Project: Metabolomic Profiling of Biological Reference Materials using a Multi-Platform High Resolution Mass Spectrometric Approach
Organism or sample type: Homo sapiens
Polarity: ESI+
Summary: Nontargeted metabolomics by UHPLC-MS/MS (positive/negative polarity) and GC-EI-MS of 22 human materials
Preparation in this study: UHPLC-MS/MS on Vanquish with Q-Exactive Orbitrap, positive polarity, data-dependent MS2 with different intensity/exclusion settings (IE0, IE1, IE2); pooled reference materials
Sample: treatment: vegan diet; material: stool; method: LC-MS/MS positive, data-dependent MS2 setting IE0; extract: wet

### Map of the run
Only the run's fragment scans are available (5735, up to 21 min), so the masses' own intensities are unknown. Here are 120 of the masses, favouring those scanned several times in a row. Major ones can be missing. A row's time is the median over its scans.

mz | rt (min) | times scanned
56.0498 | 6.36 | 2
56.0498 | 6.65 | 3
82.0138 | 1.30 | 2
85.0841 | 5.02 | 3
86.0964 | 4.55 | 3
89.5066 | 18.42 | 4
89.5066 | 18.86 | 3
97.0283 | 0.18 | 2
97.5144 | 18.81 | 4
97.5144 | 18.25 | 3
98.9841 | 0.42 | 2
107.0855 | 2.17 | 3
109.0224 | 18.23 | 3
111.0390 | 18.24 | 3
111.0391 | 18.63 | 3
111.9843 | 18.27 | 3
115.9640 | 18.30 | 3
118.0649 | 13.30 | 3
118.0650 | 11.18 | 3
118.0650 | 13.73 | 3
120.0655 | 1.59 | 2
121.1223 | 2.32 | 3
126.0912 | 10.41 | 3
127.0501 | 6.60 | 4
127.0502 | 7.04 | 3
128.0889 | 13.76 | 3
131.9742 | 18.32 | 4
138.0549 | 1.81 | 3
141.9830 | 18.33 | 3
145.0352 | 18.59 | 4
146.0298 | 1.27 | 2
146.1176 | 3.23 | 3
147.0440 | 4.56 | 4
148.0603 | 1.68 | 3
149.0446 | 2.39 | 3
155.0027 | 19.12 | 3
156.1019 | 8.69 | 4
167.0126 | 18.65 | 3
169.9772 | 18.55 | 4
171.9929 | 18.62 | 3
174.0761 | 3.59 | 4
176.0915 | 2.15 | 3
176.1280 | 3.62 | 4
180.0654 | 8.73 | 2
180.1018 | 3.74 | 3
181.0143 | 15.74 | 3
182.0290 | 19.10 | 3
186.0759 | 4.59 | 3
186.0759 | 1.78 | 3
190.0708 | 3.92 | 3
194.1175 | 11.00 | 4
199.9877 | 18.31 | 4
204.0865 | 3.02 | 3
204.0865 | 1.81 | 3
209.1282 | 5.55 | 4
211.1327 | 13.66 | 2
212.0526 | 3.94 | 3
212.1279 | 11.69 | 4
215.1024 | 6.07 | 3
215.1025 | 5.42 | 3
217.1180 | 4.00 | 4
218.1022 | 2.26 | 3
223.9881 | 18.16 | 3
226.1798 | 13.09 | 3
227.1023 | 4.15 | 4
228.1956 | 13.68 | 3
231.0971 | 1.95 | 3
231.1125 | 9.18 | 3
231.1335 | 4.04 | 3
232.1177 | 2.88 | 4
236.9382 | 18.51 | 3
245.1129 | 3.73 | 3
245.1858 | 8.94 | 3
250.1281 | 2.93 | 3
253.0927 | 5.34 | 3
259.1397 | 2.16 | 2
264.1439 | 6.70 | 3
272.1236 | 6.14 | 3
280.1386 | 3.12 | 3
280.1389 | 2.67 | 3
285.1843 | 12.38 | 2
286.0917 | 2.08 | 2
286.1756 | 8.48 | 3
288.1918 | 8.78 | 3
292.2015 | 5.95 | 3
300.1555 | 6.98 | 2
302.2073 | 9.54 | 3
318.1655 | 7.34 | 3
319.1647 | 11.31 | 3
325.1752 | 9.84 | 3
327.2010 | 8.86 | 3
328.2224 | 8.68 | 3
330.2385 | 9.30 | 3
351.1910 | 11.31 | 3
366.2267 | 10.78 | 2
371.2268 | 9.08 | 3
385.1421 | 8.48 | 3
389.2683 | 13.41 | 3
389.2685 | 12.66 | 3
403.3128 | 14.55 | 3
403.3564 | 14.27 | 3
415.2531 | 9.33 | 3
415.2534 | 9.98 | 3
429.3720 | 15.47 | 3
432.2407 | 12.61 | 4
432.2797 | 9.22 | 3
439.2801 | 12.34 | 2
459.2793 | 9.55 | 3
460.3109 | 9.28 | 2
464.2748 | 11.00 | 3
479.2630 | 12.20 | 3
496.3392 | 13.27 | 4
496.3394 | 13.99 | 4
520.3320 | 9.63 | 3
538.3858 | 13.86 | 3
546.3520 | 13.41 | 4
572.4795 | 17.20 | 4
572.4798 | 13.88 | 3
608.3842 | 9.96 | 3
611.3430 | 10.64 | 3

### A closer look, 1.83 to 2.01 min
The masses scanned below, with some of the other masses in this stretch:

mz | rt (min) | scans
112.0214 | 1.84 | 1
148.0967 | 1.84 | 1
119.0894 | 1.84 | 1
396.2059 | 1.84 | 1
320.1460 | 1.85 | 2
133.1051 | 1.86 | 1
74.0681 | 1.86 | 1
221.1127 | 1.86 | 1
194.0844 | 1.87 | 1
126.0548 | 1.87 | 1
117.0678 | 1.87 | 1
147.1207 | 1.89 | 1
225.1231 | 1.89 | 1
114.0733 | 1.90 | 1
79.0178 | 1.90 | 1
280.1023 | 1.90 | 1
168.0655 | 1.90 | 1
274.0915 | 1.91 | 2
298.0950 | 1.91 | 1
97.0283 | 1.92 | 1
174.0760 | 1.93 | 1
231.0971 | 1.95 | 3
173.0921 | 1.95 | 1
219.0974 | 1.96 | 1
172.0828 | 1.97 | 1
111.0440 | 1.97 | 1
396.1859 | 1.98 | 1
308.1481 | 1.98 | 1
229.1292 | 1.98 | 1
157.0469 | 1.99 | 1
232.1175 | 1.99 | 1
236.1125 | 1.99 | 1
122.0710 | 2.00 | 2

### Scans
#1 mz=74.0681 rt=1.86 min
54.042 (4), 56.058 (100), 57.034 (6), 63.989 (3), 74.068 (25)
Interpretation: The ion is C4H9O+. The selected precursor is its M+1 isotope peak.

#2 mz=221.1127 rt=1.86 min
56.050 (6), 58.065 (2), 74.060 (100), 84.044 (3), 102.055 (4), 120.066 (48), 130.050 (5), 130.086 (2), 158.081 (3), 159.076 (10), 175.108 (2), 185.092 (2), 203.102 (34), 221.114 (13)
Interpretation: Tentatively threonyl-threonine, CC(O)C(N)C(=O)NC(C(=O)O)C(C)O or a related isomer (C8H16N2O5, [M+H]+). Confidence 0.65. Class: Carboxylic acids and derivatives.
Annotated peaks: m/z 221.114 C8H17N2O5+ (precursor) | m/z 203.102 C8H15N2O4+ | m/z 159.076 C6H11N2O3+ | m/z 130.050 C5H8NO3+ | m/z 120.066 C4H10NO3+ | m/z 74.060 C3H8NO+ | m/z 56.050 C3H6N+

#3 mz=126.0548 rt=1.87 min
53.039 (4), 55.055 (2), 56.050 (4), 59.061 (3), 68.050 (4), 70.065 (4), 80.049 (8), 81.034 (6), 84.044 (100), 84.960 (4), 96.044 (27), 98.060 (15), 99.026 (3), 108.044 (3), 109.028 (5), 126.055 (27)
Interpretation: The ion is C6H8NO2+. Possibly formed in the source. Confidence 1.00.
Annotated peaks: m/z 126.055 C6H8NO2+ (precursor) | m/z 109.028 C6H5O2+ | m/z 98.060 C5H8NO+ | m/z 96.044 C5H6NO+ | m/z 84.044 C4H6NO+ | m/z 81.034 C5H5O+ | m/z 80.049 C5H6N+ | m/z 70.065 C4H8N+ | m/z 56.050 C3H6N+

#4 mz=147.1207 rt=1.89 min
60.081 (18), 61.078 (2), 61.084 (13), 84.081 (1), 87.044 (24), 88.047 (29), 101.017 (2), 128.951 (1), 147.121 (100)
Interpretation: The ion is C7H16NO2+. The selected precursor is its M+1 isotope peak. Confidence 0.98.

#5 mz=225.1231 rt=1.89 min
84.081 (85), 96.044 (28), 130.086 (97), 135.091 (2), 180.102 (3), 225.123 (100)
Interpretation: The ion is C11H17N2O3+. Confidence 1.00. Class: Carboxylic acids and derivatives.
Annotated peaks: m/z 225.123 C11H17N2O3+ (precursor) | m/z 130.086 C6H12NO2+ | m/z 96.044 C5H6NO+ | m/z 84.081 C5H10N+

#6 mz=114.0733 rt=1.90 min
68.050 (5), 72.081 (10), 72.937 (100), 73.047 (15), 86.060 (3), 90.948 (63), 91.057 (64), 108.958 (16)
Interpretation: Not annotated.

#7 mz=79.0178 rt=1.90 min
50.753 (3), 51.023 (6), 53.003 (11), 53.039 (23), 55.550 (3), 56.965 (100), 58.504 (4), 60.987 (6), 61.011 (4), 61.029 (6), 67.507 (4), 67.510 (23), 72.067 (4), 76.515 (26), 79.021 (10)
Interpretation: Best ion formula, uncertain: C5H3O+. Possibly formed in the source. Some main peaks are unassigned, so the spectrum may be mixed.

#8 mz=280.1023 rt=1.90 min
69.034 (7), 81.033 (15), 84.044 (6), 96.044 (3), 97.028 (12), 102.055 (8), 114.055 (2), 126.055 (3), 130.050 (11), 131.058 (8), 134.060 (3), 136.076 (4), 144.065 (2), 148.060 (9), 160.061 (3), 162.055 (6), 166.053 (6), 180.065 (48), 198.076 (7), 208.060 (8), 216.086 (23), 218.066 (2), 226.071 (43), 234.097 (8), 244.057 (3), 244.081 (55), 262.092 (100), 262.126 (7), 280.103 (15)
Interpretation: Likely formula C10H17NO8 ([M+H]+, ion C10H18NO8+). Confidence 0.97.
Candidates for C10H17NO8 [M+H]+, with the chance of each: 7% O=C(O)CCC(NCC1(O)OCC(O)C1O)C(=O)O (in silico) | 4% O=C(O)CCC(NCC(=O)C(O)C(O)CO)C(=O)O (in silico) | 4% NC(CCC(=O)O)C(=O)OCC1OC(O)C(O)C1O | 85% not listed
Annotated peaks: m/z 280.103 C10H18NO8+ (precursor) | m/z 262.092 C10H16NO7+ | m/z 244.081 C10H14NO6+ | m/z 234.097 C9H16NO6+ | m/z 226.071 C10H12NO5+ | m/z 216.086 C9H14NO5+ | m/z 208.060 C10H10NO4+ | m/z 198.076 C9H12NO4+ | m/z 180.065 C9H10NO3+ | m/z 162.055 C9H8NO2+ | m/z 148.060 C5H10NO4+ | m/z 136.076 C8H10NO+ | m/z 130.050 C5H8NO3+ | m/z 102.055 C4H8NO2+ | m/z 97.028 C5H5O2+ | m/z 84.044 C4H6NO+ | m/z 81.033 C5H5O+ | m/z 69.034 C4H5O+

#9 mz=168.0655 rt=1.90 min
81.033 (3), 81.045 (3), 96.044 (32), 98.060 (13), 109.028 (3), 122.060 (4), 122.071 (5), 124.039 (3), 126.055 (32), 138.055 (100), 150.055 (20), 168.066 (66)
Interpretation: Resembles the [M+H-2H2O]+ spectrum of N-acetylglucosamine (CC(O)=NC1C(O)OC(CO)C(O)C1O, m/z 186.0761); the precursor differs by -H2O. 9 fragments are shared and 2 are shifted. That gives C8H10NO3+. The formula is firmer than the structure.
Annotated peaks: m/z 168.066 C8H10NO3+ (precursor) | m/z 150.055 C8H8NO2+ | m/z 138.055 C7H8NO2+ | m/z 126.055 C6H8NO2+ | m/z 109.028 C6H5O2+ | m/z 98.060 C5H8NO+ | m/z 96.044 C5H6NO+ | m/z 81.033 C5H5O+

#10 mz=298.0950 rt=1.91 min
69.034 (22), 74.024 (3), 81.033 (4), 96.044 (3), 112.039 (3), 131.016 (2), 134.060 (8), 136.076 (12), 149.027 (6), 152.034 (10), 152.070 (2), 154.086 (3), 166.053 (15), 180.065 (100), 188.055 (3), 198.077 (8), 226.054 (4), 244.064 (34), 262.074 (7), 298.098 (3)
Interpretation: Likely formula C10H19NO7S ([M+H]+, ion C10H20NO7S+). Confidence 0.78. Class: Carboxylic acids and derivatives.
Annotated peaks: m/z 298.098 C10H20NO7S+ (precursor) | m/z 262.074 C10H16NO5S+ | m/z 244.064 C10H14NO4S+ | m/z 226.054 C10H12NO3S+ | m/z 198.077 C9H12NO4+ | m/z 180.065 C9H10NO3+ | m/z 166.053 C5H12NO3S+ | m/z 152.034 C7H6NO3+ | m/z 149.027 C5H9O3S+ | m/z 136.076 C8H10NO+ | m/z 134.060 C8H8NO+ | m/z 69.034 C4H5O+

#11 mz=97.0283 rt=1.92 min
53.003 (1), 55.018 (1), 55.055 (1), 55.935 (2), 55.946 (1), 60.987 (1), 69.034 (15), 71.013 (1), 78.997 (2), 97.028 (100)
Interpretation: Best ion formula, uncertain: C5H5O2+. Confidence 0.62.
Candidates for C5H4O2 [M+H]+, with the chance of each: 21% 4-Pyrone, O=c1ccocc1 | 5% Furfural, O=Cc1ccco1 | 74% not listed
Annotated peaks: m/z 97.028 C5H5O2+ (precursor) | m/z 71.013 C3H3O2+ | m/z 69.034 C4H5O+ | m/z 55.018 C3H3O+ | m/z 53.003 C3HO+

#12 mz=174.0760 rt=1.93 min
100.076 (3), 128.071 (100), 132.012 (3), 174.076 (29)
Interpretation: The ion is C7H12NO4+. Confidence 0.99.
Annotated peaks: m/z 174.076 C7H12NO4+ (precursor) | m/z 128.071 C6H10NO2+

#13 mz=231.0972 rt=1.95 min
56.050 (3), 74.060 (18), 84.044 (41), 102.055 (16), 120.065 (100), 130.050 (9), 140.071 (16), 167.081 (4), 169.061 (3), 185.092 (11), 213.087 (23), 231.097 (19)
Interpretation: The ion is C9H15N2O5+. Confidence 1.00. Class: Carboxylic acids and derivatives.
Candidates, with the chance of each: 25% CC(O)C(NC(=O)C1CCC(=O)N1)C(=O)O as [M+H]+ | 20% Glu-Thr, CC(O)C(NC(=O)C(N)CCC(=O)O)C(=O)O as [M+H-H2O]+ | 4% gamma-glutamylthreonine, CC(O)C(NC(=O)CCC(N)C(=O)O)C(=O)O as [M+H-H2O]+ | 51% not listed
Annotated peaks: m/z 231.097 C9H15N2O5+ (precursor) | m/z 213.087 C9H13N2O4+ | m/z 185.092 C8H13N2O3+ | m/z 140.071 C7H10NO2+ | m/z 130.050 C5H8NO3+ | m/z 120.065 C4H10NO3+ | m/z 102.055 C4H8NO2+ | m/z 84.044 C4H6NO+ | m/z 74.060 C3H8NO+

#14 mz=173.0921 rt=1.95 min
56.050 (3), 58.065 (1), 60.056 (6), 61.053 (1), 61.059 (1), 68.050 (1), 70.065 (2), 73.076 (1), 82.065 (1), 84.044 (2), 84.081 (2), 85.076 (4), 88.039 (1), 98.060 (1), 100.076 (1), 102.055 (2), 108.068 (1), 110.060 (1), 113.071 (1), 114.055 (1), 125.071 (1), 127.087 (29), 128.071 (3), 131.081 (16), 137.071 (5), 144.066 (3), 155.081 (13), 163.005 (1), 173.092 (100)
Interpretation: Likely formula C7H12N2O3 ([M+H]+, ion C7H13N2O3+). Confidence 0.84. Class: Carboxylic acids and derivatives.
Annotated peaks: m/z 173.092 C7H13N2O3+ (precursor) | m/z 155.081 C7H11N2O2+ | m/z 144.066 C6H10NO3+ | m/z 137.071 C7H9N2O+ | m/z 131.081 C5H11N2O2+ | m/z 128.071 C6H10NO2+ | m/z 127.087 C6H11N2O+ | m/z 102.055 C4H8NO2+ | m/z 100.076 C5H10NO+ | m/z 88.039 C3H6NO2+ | m/z 85.076 C4H9N2+ | m/z 84.081 C5H10N+ | m/z 84.044 C4H6NO+ | m/z 70.065 C4H8N+ | m/z 56.050 C3H6N+

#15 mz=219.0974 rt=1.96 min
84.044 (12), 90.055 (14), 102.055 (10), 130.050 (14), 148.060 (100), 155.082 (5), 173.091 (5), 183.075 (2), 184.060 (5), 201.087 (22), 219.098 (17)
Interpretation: Likely Alanine glutamate, CC(N)C(=O)NC(CCC(=O)O)C(=O)O or a close isomer (C8H14N2O5, [M+H]+). Confidence 0.80. Class: Carboxylic acids and derivatives.
Annotated peaks: m/z 219.098 C8H15N2O5+ (precursor) | m/z 201.087 C8H13N2O4+ | m/z 184.060 C8H10NO4+ | m/z 173.091 C7H13N2O3+ | m/z 155.082 C7H11N2O2+ | m/z 148.060 C5H10NO4+ | m/z 130.050 C5H8NO3+ | m/z 102.055 C4H8NO2+ | m/z 90.055 C3H8NO2+ | m/z 84.044 C4H6NO+

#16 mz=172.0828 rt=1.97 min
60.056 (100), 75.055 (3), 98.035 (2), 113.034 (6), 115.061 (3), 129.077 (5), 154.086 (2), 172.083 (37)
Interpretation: Likely formula C5H9N5O2 ([M+H]+, ion C5H10N5O2+). Confidence 0.93.
Annotated peaks: m/z 172.083 C5H10N5O2+ (precursor) | m/z 129.077 C4H9N4O+ | m/z 113.034 C4H5N2O2+

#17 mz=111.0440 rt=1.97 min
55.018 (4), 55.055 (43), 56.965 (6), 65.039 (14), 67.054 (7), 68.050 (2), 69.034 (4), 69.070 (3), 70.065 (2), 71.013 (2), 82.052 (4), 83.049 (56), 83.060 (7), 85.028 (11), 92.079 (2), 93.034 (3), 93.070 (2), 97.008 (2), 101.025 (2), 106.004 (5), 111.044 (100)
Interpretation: Likely formula C6H6O2 ([M+H]+, ion C6H7O2+). Confidence 0.91.
Candidates for C6H6O2 [M+H]+, with the chance of each: 31% 2-Furanacetaldehyde, O=CCc1ccco1 | 5% Hydroquinone, Oc1ccc(O)cc1 | 4% Resorcinol, Oc1cccc(O)c1 | 3% 2-(furan-3-yl)acetaldehyde, O=CCc1ccoc1 | 57% not listed
Annotated peaks: m/z 111.044 C6H7O2+ (precursor) | m/z 93.034 C6H5O+ | m/z 85.028 C4H5O2+ | m/z 83.049 C5H7O+ | m/z 69.034 C4H5O+ | m/z 67.054 C5H7+ | m/z 65.039 C5H5+ | m/z 55.055 C4H7+ | m/z 55.018 C3H3O+

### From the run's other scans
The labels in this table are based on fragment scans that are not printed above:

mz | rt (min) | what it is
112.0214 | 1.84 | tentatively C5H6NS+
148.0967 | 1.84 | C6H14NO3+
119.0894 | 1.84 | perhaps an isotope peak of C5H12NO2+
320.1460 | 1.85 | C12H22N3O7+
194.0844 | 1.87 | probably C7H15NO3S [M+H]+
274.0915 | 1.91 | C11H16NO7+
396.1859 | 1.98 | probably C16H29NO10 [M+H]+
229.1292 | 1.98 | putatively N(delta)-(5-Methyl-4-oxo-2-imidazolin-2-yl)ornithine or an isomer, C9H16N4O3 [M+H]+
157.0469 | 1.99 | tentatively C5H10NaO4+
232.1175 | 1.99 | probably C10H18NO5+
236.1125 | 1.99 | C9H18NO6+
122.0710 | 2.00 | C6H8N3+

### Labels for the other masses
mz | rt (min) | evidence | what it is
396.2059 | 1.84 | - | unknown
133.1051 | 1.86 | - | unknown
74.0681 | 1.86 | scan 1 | perhaps an isotope peak of C4H9O+
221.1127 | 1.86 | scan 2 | tentatively threonyl-threonine or an isomer, C8H16N2O5 [M+H]+
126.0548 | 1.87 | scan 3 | C6H8NO2+
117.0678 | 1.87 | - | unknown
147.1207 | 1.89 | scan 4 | perhaps an isotope peak of C7H16NO2+
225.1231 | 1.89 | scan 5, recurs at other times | C11H17N2O3+ (perhaps background, or a peak's tail)
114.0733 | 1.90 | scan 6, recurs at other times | unknown (perhaps background, or a peak's tail)
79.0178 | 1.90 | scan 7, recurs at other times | tentatively C5H3O+ (the spectrum may be mixed) (perhaps background, or a peak's tail)
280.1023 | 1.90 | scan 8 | probably C10H17NO8 [M+H]+
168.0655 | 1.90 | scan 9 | C8H10NO3+
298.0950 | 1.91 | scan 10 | probably C10H19NO7S [M+H]+
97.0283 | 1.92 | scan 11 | tentatively C5H5O2+
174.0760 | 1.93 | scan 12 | C7H12NO4+
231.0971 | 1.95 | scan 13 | C9H15N2O5+
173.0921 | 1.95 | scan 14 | probably C7H12N2O3 [M+H]+
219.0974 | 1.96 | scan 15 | likely Alanine glutamate or an isomer, C8H14N2O5 [M+H]+
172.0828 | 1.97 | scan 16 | probably C5H9N5O2 [M+H]+
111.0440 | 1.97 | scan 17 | probably C6H6O2 [M+H]+
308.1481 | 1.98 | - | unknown